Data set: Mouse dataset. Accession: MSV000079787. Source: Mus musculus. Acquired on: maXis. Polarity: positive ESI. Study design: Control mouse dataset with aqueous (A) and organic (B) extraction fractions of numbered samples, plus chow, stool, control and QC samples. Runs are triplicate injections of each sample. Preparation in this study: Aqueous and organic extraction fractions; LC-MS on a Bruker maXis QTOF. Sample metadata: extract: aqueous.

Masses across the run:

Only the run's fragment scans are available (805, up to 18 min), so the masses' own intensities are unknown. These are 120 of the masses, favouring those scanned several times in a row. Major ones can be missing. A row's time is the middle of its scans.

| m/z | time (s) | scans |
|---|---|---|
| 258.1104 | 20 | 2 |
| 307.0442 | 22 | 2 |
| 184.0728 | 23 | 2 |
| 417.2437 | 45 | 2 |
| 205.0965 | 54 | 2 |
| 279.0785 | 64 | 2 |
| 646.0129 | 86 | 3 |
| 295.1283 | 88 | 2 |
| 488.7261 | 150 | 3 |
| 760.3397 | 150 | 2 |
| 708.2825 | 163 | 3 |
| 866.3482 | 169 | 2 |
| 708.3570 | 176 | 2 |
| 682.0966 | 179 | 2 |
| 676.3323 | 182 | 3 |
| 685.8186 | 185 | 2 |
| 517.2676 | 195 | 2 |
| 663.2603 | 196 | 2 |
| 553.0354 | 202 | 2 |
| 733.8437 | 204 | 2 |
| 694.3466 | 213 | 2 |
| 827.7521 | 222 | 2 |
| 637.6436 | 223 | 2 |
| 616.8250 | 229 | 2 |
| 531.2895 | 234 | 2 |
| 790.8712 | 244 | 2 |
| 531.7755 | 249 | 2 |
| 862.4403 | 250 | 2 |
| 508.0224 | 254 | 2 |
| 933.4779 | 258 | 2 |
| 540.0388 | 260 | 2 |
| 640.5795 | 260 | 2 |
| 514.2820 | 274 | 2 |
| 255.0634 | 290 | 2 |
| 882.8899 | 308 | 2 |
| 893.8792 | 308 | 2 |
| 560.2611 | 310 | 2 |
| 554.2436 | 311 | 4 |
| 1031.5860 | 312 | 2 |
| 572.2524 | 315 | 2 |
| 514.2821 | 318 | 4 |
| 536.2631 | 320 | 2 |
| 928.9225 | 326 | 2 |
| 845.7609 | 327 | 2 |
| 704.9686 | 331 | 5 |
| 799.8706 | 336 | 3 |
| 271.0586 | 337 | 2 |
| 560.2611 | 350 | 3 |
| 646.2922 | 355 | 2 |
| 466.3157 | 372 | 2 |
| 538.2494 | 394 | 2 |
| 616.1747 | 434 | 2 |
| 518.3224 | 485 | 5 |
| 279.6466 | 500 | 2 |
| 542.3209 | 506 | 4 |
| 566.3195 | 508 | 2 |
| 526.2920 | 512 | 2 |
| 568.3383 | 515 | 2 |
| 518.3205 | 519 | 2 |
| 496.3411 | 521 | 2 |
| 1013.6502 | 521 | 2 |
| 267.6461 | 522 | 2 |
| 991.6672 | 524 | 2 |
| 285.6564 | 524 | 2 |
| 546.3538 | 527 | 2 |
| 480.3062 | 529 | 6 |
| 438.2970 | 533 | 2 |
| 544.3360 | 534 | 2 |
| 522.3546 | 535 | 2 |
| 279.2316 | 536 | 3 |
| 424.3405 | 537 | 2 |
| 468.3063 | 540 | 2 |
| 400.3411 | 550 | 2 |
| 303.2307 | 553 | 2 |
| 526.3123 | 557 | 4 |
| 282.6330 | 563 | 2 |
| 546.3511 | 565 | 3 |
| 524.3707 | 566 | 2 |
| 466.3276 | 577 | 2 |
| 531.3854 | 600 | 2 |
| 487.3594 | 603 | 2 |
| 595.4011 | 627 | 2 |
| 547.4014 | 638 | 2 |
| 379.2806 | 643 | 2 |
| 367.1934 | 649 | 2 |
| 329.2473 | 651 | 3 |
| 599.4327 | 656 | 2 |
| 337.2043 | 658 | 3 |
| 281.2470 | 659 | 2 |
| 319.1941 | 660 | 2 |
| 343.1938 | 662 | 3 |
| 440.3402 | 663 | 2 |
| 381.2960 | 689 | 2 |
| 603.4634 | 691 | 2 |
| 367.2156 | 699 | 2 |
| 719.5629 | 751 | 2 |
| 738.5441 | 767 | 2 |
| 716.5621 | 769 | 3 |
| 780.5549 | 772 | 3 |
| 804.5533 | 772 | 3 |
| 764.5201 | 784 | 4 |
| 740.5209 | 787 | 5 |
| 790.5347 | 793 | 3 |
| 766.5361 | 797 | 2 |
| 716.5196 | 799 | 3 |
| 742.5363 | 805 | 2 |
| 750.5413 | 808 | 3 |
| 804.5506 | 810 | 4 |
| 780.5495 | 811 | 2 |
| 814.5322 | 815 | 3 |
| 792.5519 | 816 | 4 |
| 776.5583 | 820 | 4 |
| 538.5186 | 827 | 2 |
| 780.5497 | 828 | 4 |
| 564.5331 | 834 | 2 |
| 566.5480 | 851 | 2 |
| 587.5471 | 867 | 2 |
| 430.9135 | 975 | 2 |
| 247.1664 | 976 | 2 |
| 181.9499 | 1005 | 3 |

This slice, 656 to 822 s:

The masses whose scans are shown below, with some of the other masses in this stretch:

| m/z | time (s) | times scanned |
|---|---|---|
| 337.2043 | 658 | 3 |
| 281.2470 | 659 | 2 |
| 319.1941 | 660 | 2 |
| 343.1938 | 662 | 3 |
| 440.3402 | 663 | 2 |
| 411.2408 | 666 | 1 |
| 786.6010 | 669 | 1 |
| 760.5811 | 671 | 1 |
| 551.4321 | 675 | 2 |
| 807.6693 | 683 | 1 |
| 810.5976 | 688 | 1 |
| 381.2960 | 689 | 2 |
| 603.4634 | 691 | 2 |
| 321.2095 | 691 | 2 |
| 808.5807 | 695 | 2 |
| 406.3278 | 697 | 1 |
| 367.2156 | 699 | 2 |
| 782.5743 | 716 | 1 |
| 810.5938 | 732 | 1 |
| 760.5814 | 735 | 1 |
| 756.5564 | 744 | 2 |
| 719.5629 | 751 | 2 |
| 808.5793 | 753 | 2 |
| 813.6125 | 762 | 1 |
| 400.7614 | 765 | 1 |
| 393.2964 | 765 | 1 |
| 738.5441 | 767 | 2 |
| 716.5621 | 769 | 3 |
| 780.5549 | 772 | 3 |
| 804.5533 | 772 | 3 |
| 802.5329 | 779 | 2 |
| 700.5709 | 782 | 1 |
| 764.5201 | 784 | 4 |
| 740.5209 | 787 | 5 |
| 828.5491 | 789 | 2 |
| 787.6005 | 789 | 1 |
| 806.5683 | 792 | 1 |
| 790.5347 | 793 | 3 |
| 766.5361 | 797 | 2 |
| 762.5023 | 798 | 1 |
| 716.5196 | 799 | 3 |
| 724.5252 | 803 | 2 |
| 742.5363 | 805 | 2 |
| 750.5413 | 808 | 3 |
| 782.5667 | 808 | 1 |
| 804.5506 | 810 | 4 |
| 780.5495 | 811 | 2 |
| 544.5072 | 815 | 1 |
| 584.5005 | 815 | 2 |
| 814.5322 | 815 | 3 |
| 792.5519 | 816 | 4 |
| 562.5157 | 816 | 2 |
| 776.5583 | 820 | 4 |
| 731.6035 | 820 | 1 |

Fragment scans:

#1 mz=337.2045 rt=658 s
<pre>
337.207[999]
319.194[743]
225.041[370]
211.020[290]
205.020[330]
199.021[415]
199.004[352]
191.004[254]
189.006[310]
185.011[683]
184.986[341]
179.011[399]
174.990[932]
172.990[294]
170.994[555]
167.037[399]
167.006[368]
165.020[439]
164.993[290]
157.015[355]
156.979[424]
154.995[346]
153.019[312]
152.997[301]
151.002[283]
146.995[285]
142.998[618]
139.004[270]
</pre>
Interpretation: Precursor loses H2O to 319.194. No confident formula. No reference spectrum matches.

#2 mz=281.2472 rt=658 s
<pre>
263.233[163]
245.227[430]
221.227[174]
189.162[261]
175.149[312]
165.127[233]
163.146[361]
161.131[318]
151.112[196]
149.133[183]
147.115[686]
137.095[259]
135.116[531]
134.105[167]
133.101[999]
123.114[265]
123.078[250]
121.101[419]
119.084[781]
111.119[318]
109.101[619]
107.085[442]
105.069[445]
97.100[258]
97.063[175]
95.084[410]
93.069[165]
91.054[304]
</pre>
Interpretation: Likely formula C18H32O2 ([M+H]+, ion C18H33O2+).
Peaks: 91.054: C7H7+ | 93.069: C7H9+ loss of C11H24O2 | 95.084: C7H11+ loss of C11H22O2 | 97.063: C6H9O+ loss of C12H24O | 97.100: C7H13+ loss of C11H20O2 | 105.069: C8H9+ | 107.085: C8H11+ loss of C10H22O2 | 109.101: C8H13+ loss of C10H20O2 | 119.084: C9H11+ | 121.101: C9H13+ loss of C9H20O2 | 133.101: C10H13+ | 135.116: C10H15+ loss of C8H18O2 | 137.095: C9H13O+ loss of C9H20O | 147.115: C11H15+ | 163.146: C12H19+ loss of C6H14O2 | 165.127: C11H17O+ loss of C7H16O | 245.227: C18H29+ loss of 2 H2O

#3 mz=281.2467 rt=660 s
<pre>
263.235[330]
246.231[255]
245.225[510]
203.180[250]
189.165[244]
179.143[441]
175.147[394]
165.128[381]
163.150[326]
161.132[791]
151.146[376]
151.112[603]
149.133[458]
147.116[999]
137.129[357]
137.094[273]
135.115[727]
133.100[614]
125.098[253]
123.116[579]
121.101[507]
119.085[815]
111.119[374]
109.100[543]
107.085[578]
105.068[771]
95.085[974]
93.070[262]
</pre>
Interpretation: The ion is C18H33O2+.
Peaks: 93.070: C7H9+ loss of C11H24O2 | 95.085: C7H11+ loss of C11H22O2 | 105.068: C8H9+ | 107.085: C8H11+ loss of C10H22O2 | 109.100: C8H13+ loss of C10H20O2 | 119.085: C9H11+ | 121.101: C9H13+ loss of C9H20O2 | 123.116: C9H15+ loss of C9H18O2 | 133.100: C10H13+ | 135.115: C10H15+ loss of C8H18O2 | 137.094: C9H13O+ loss of C9H20O | 147.116: C11H15+ | 149.133: C11H17+ loss of C7H16O2 | 151.112: C10H15O+ loss of C8H18O | 151.146: C11H19+ loss of C7H14O2 | 179.143: C12H19O+ loss of C6H14O | 245.225: C18H29+ loss of 2 H2O | 263.235: C18H31O+ loss of H2O

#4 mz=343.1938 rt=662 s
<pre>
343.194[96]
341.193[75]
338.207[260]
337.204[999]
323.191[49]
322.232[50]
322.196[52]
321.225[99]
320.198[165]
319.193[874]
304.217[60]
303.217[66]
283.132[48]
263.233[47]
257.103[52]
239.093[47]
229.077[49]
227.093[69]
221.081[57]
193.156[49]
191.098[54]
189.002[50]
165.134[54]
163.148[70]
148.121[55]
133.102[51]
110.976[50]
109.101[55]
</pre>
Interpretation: Fragments with one fitting formula: 163.148 C12H19+, 109.101 C8H13+. No confident formula. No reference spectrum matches.

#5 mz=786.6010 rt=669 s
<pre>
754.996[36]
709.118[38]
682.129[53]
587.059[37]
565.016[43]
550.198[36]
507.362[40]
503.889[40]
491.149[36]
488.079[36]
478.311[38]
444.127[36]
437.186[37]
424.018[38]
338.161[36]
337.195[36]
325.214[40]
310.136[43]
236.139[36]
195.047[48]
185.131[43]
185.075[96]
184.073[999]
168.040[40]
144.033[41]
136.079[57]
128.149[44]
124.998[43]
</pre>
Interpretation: phosphatidylcholine; PC 36:2; C44H84NO8P; [M+H]+. Sum composition; the individual chains are not resolved.
Peaks: 124.998: C2H6O4P+ | 168.040: C4H11NO4P+ | 184.073: C5H15NO4P+ | 185.131: C14H17+

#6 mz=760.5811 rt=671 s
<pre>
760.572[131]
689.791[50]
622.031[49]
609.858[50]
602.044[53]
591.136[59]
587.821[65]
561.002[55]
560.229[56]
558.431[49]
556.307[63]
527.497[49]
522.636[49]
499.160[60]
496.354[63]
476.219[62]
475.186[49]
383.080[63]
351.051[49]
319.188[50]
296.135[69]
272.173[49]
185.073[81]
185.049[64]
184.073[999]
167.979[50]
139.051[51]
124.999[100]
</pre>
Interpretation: [M+H]+ of PC 34:1, C42H82NO8P (rule-based lipid annotation).
Peaks: 124.999: C2H6O4P+ | 139.051: C4H12O3P+ | 319.188: C19H27O4+ | 527.497: C33H67O4+ | 760.572: precursor

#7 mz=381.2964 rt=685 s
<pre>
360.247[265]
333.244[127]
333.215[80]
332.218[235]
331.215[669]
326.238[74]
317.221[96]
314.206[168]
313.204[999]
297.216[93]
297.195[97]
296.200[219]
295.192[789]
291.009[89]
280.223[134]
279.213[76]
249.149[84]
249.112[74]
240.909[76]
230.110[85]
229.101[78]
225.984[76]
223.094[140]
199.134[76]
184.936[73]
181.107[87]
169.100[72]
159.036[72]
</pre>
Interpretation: Fragments with one fitting formula: 169.100 C13H13+. No confident formula. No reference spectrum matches.

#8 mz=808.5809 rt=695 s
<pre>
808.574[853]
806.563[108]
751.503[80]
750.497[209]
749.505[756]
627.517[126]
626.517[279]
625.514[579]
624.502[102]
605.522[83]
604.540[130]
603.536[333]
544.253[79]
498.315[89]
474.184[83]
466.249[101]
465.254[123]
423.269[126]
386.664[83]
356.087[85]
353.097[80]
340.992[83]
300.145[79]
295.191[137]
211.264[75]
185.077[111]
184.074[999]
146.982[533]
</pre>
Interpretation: Best ion formula, uncertain: C44H84NNaO8P+. Likely class: Glycerophospholipids. A better scan would help confirm this.
Peaks: 146.982: C2H5NaO4P+ | 465.254: C20H43NaO8P+ | 466.249: C19H42NNaO8P+ | 498.315: C23H49NO8P+ | 624.502: C35H72NNaO4P+ loss of C9H12O4 | 749.505: C41H75NaO8P+ loss of C3H9N | 750.497: C40H74NNaO8P+ loss of C4H10 | 808.574: precursor

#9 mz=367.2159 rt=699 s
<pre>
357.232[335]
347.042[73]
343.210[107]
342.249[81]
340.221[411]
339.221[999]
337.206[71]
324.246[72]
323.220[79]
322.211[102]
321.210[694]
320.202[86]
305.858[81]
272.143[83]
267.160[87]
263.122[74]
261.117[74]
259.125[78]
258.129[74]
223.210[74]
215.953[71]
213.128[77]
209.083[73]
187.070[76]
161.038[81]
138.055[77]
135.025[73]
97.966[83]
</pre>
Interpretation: Precursor loses CO to 339.221, CH2O2 to 321.210. No confident formula. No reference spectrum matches.

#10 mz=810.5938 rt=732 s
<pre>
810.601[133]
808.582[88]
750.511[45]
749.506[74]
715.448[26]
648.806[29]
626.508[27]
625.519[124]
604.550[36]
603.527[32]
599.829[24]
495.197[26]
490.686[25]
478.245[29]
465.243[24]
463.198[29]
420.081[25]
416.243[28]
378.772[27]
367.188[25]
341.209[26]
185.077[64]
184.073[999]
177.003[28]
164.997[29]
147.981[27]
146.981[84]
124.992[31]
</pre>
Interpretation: Likely the lipid PC 38:4 (C46H84NO8P, [M+H]+). A better scan would help confirm this.

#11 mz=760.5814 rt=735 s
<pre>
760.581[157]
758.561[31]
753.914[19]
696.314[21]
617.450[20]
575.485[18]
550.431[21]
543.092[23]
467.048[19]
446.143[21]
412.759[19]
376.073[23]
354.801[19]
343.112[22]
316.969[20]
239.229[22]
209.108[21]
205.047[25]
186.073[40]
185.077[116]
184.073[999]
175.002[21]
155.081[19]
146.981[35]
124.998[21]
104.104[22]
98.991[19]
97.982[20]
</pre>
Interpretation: Likely formula C42H82NO8P ([M+H]+, ion C42H83NO8P+). Likely class: Glycerophospholipids.
Peaks: 184.073: C5H15NO4P+ | 760.581: precursor

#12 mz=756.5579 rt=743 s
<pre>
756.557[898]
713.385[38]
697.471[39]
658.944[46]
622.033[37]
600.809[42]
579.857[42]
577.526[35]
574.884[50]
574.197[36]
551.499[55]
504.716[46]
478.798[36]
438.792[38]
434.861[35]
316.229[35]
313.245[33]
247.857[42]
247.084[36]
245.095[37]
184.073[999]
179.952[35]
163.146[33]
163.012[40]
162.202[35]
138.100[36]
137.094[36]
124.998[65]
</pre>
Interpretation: Ranked ion formulas (unconfirmed): C40H79NNaO10+ 0.08. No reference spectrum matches.

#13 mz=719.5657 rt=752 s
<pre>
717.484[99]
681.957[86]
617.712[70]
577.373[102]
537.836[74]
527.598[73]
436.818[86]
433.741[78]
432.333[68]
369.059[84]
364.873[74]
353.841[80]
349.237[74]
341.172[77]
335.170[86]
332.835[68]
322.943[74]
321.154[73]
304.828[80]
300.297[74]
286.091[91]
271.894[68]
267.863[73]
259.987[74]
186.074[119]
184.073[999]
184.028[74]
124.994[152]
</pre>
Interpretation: Best ion formula, uncertain: C39H80N2O7P+. A better scan would help confirm this.
Peaks: 184.073: C5H15NO4P+ | 321.154: C13H26N2O5P+ | 335.170: C14H28N2O5P+

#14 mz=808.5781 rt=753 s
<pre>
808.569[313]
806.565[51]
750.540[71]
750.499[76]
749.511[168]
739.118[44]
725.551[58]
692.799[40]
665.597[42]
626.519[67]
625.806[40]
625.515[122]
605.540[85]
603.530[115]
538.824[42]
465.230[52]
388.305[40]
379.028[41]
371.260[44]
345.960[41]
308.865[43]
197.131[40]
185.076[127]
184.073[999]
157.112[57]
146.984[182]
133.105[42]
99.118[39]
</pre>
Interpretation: Best ion formula, uncertain: C44H84NNaO8P+. Likely class: Glycerophospholipids.
Peaks: 146.984: C4H4O4P+ | 750.499: C40H74NNaO8P+ loss of C4H10

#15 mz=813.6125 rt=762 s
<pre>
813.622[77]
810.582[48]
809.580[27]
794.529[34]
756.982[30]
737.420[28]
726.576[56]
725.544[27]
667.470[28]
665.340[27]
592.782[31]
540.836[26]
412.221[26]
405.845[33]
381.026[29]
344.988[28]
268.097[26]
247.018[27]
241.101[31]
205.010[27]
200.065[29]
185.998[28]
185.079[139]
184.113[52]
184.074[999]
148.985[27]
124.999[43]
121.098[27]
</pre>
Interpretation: Best ion formula, uncertain: C45H86N2O8P+.
Peaks: 124.999: C2H6O4P+ | 726.576: C42H81NO6P+ loss of C3H5NO2

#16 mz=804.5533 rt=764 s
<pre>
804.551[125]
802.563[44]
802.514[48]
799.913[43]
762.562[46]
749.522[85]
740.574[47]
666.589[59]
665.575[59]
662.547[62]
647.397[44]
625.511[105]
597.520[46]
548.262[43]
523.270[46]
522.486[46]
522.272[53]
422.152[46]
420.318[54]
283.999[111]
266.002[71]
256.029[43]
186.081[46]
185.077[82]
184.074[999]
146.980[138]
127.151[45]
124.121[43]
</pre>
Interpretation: Likely formula C46H78NO8P ([M+H]+, ion C46H79NO8P+). Likely class: Glycerophospholipids.
Peaks: 522.486: C33H64NO3+ | 597.520: C40H69O3+ | 804.551: precursor

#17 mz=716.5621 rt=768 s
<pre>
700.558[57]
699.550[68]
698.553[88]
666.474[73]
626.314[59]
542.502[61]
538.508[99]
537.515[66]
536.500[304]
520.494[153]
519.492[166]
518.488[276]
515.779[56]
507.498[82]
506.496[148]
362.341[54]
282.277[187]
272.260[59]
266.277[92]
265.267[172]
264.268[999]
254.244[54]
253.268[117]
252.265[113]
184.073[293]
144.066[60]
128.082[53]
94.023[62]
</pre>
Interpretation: A weak lead: HexCer 34:1;O3, C40H77NO9, [M+H]+.
Peaks: 264.268: C18H34N+ | 282.277: C18H36NO+ | 362.341: C24H44NO+ | 518.488: C34H64NO2+ loss of C6H14O7 | 519.492: C38H63+ | 520.494: C38H64+• | 536.500: C34H66NO3+ loss of C6H12O6 | 698.553: C40H76NO8+ loss of H2O

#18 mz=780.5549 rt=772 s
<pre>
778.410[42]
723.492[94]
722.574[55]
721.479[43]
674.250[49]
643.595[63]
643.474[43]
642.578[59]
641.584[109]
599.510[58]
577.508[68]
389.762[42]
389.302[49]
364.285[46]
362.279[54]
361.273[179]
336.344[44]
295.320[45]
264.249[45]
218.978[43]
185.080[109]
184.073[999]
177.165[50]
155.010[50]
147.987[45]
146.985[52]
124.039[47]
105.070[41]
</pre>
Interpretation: Likely formula C44H78NO8P ([M+H]+, ion C44H79NO8P+). Likely class: Glycerophospholipids.
Peaks: 105.070: C8H9+ | 124.039: C6H6NO2+ | 155.010: C3H8O5P+ | 184.073: C5H15NO4P+ | 185.080: C9H13O4+ | 361.273: C23H37O3+ | 362.279: C19H41NO3P+ | 389.302: C25H41O3+ | 599.510: C36H72O4P+ loss of C8H7NO4 | 641.584: C43H77O3+ loss of CH2NO5P | 642.578: C42H76NO3+ loss of C2H3O5P | 643.595: C43H79O3+ loss of CNO5P | 721.479: C41H70O8P+ loss of C3H9N | 723.492: C41H72O8P+ loss of C3H7N

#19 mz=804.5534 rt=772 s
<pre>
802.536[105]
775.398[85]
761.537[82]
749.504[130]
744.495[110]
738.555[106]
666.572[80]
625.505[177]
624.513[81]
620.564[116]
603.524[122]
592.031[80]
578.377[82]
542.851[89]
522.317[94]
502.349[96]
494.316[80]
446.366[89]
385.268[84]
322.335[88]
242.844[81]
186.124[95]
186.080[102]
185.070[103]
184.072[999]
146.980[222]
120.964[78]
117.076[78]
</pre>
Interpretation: Likely formula C46H78NO8P ([M+H]+, ion C46H79NO8P+). Likely class: Glycerophospholipids.
Peaks: 184.072: C5H15NO4P+ | 385.268: C18H42O6P+ | 522.317: C25H49NO8P+ | 578.377: C29H57NO8P+ | 744.495: C43H71NO7P+ loss of C3H8O | 749.504: C43H74O8P+ loss of C3H5N

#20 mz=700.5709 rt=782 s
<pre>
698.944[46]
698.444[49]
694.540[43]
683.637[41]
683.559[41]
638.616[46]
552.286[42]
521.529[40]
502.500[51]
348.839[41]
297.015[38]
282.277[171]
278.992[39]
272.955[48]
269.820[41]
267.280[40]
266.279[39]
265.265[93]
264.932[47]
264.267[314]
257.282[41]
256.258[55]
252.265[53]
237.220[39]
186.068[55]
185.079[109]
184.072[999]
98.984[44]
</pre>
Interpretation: Lipid: HexCer 18:1;O2/16:0 (C40H77NO8, [M+H]+).
Peaks: 185.079: C9H13O4+ | 252.265: C17H34N+ | 257.282: C17H37O+ | 264.267: C18H34N+ | 282.277: C18H36NO+ | 521.529: C35H69O2+ loss of C5H9NO6

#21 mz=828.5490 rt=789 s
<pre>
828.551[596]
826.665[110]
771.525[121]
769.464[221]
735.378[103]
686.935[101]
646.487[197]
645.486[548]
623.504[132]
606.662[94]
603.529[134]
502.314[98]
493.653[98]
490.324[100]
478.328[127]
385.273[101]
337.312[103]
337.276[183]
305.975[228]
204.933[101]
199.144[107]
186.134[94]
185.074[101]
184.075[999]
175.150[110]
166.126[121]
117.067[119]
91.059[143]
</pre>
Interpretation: The ion is C46H80NNaO8P+. This ion alone may not settle the call.
Peaks: 184.075: C12H10NO+ | 305.975: C10H6NNaO7P+ | 337.276: C24H35N+• | 385.273: C25H37O3+ | 645.486: C43H65O4+ | 828.551: precursor

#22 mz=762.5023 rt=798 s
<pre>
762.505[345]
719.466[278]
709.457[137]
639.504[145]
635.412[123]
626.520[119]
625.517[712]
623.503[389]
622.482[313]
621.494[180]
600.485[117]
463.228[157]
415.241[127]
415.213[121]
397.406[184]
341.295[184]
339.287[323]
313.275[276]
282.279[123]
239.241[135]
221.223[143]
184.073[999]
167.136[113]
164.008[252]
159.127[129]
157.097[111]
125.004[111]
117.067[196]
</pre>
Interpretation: The ion is C41H74NNaO8P+. This ion alone may not settle the call.
Peaks: 164.008: C2H8NNaO4P+ | 282.279: C18H36NO+ | 313.275: C22H35N+• | 622.482: C40H64NO4+ | 762.505: precursor

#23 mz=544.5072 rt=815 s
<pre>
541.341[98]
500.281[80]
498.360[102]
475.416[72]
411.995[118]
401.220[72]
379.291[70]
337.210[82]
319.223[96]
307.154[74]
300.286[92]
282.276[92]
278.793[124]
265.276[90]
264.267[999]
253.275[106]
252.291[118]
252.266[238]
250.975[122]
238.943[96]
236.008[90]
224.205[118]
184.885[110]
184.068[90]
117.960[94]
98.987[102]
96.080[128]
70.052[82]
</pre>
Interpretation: ceramide; Cer 18:1;O2/18:2; C36H67NO3; [M+H-H2O]+. Double-bond positions are not determined.
Peaks: 96.080: C6H10N+ | 252.266: C17H34N+ | 264.267: C18H34N+ | 282.276: C18H36NO+ | 300.286: C18H38NO2+

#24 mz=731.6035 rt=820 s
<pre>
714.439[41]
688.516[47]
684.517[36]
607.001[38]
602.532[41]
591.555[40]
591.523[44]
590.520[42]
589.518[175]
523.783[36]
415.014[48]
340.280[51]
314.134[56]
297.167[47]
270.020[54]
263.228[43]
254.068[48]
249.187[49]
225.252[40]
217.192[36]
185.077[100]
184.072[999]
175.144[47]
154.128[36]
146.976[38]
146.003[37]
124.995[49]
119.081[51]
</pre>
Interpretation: The ion is C41H84N2O6P+.
Peaks: 119.081: C4H11N2O2+ | 175.144: C8H19N2O2+ | 184.072: C5H15NO4P+

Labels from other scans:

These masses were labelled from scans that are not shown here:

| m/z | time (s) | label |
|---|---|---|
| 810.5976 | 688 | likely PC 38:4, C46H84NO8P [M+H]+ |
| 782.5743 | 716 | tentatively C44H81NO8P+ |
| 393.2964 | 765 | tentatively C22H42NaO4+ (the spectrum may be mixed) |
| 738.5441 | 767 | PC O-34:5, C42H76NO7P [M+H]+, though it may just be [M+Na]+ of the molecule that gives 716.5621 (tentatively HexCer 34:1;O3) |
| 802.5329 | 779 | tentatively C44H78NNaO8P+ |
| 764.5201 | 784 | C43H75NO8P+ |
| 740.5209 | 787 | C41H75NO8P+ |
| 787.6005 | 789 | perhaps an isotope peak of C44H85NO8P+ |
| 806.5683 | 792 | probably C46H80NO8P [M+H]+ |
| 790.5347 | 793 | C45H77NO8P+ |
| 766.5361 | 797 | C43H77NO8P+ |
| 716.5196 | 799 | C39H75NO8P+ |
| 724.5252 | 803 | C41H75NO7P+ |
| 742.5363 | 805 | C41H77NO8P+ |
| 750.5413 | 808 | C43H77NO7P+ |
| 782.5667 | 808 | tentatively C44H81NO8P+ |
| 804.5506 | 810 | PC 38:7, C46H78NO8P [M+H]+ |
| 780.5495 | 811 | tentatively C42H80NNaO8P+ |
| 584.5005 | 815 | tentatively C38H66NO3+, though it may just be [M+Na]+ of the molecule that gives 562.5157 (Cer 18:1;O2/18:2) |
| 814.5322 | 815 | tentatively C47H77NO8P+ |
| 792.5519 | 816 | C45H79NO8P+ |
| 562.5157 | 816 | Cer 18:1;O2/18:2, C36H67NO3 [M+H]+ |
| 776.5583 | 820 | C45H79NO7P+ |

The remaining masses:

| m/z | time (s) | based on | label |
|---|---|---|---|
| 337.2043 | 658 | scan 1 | unknown |
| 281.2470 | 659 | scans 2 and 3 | probably C18H32O2 [M+H]+ |
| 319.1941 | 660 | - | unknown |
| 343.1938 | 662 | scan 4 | unknown |
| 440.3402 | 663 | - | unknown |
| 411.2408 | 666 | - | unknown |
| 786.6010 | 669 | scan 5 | PC 36:2, C44H84NO8P [M+H]+ |
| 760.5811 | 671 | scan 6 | PC 34:1, C42H82NO8P [M+H]+ |
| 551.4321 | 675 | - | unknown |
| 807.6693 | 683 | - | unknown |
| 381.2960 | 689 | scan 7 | unknown |
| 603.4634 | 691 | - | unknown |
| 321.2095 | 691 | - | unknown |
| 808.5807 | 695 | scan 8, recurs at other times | tentatively C44H84NNaO8P+ (perhaps background, or a peak's tail) |
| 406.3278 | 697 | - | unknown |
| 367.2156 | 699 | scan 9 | unknown |
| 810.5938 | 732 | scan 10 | likely PC 38:4, C46H84NO8P [M+H]+ |
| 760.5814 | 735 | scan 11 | probably C42H82NO8P [M+H]+ |
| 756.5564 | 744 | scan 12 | unknown |
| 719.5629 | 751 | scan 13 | tentatively C39H80N2O7P+ |
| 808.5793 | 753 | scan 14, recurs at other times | tentatively C44H84NNaO8P+ (perhaps background, or a peak's tail) |
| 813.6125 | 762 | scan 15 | tentatively C45H86N2O8P+ |
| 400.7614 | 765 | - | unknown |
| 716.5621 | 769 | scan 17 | tentatively HexCer 34:1;O3, C40H77NO9 [M+H]+ |
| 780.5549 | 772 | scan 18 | probably C44H78NO8P [M+H]+ |
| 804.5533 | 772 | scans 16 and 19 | probably C46H78NO8P [M+H]+ |
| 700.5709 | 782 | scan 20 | HexCer 18:1;O2/16:0, C40H77NO8 [M+H]+ |
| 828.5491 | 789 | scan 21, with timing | probably [M+Na]+ of the molecule that gives 806.5683 (C46H80NO8P) |
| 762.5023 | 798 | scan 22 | probably C41H74NNaO8P+ |
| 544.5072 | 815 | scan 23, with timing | probably [M+H-H2O]+ of the molecule that gives 562.5157 (Cer 18:1;O2/18:2) |
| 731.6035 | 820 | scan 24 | C41H84N2O6P+ |

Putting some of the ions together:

- At 792 s, 2 masses probably come from one molecule, C46H80NO8P: 806.5683 [M+H]+ and 828.5491 [M+Na]+.
- At 816 s, 2 masses probably come from one molecule, Cer 18:1;O2/18:2 (C36H67NO3): 562.5157 [M+H]+ and 544.5072 [M+H-H2O]+.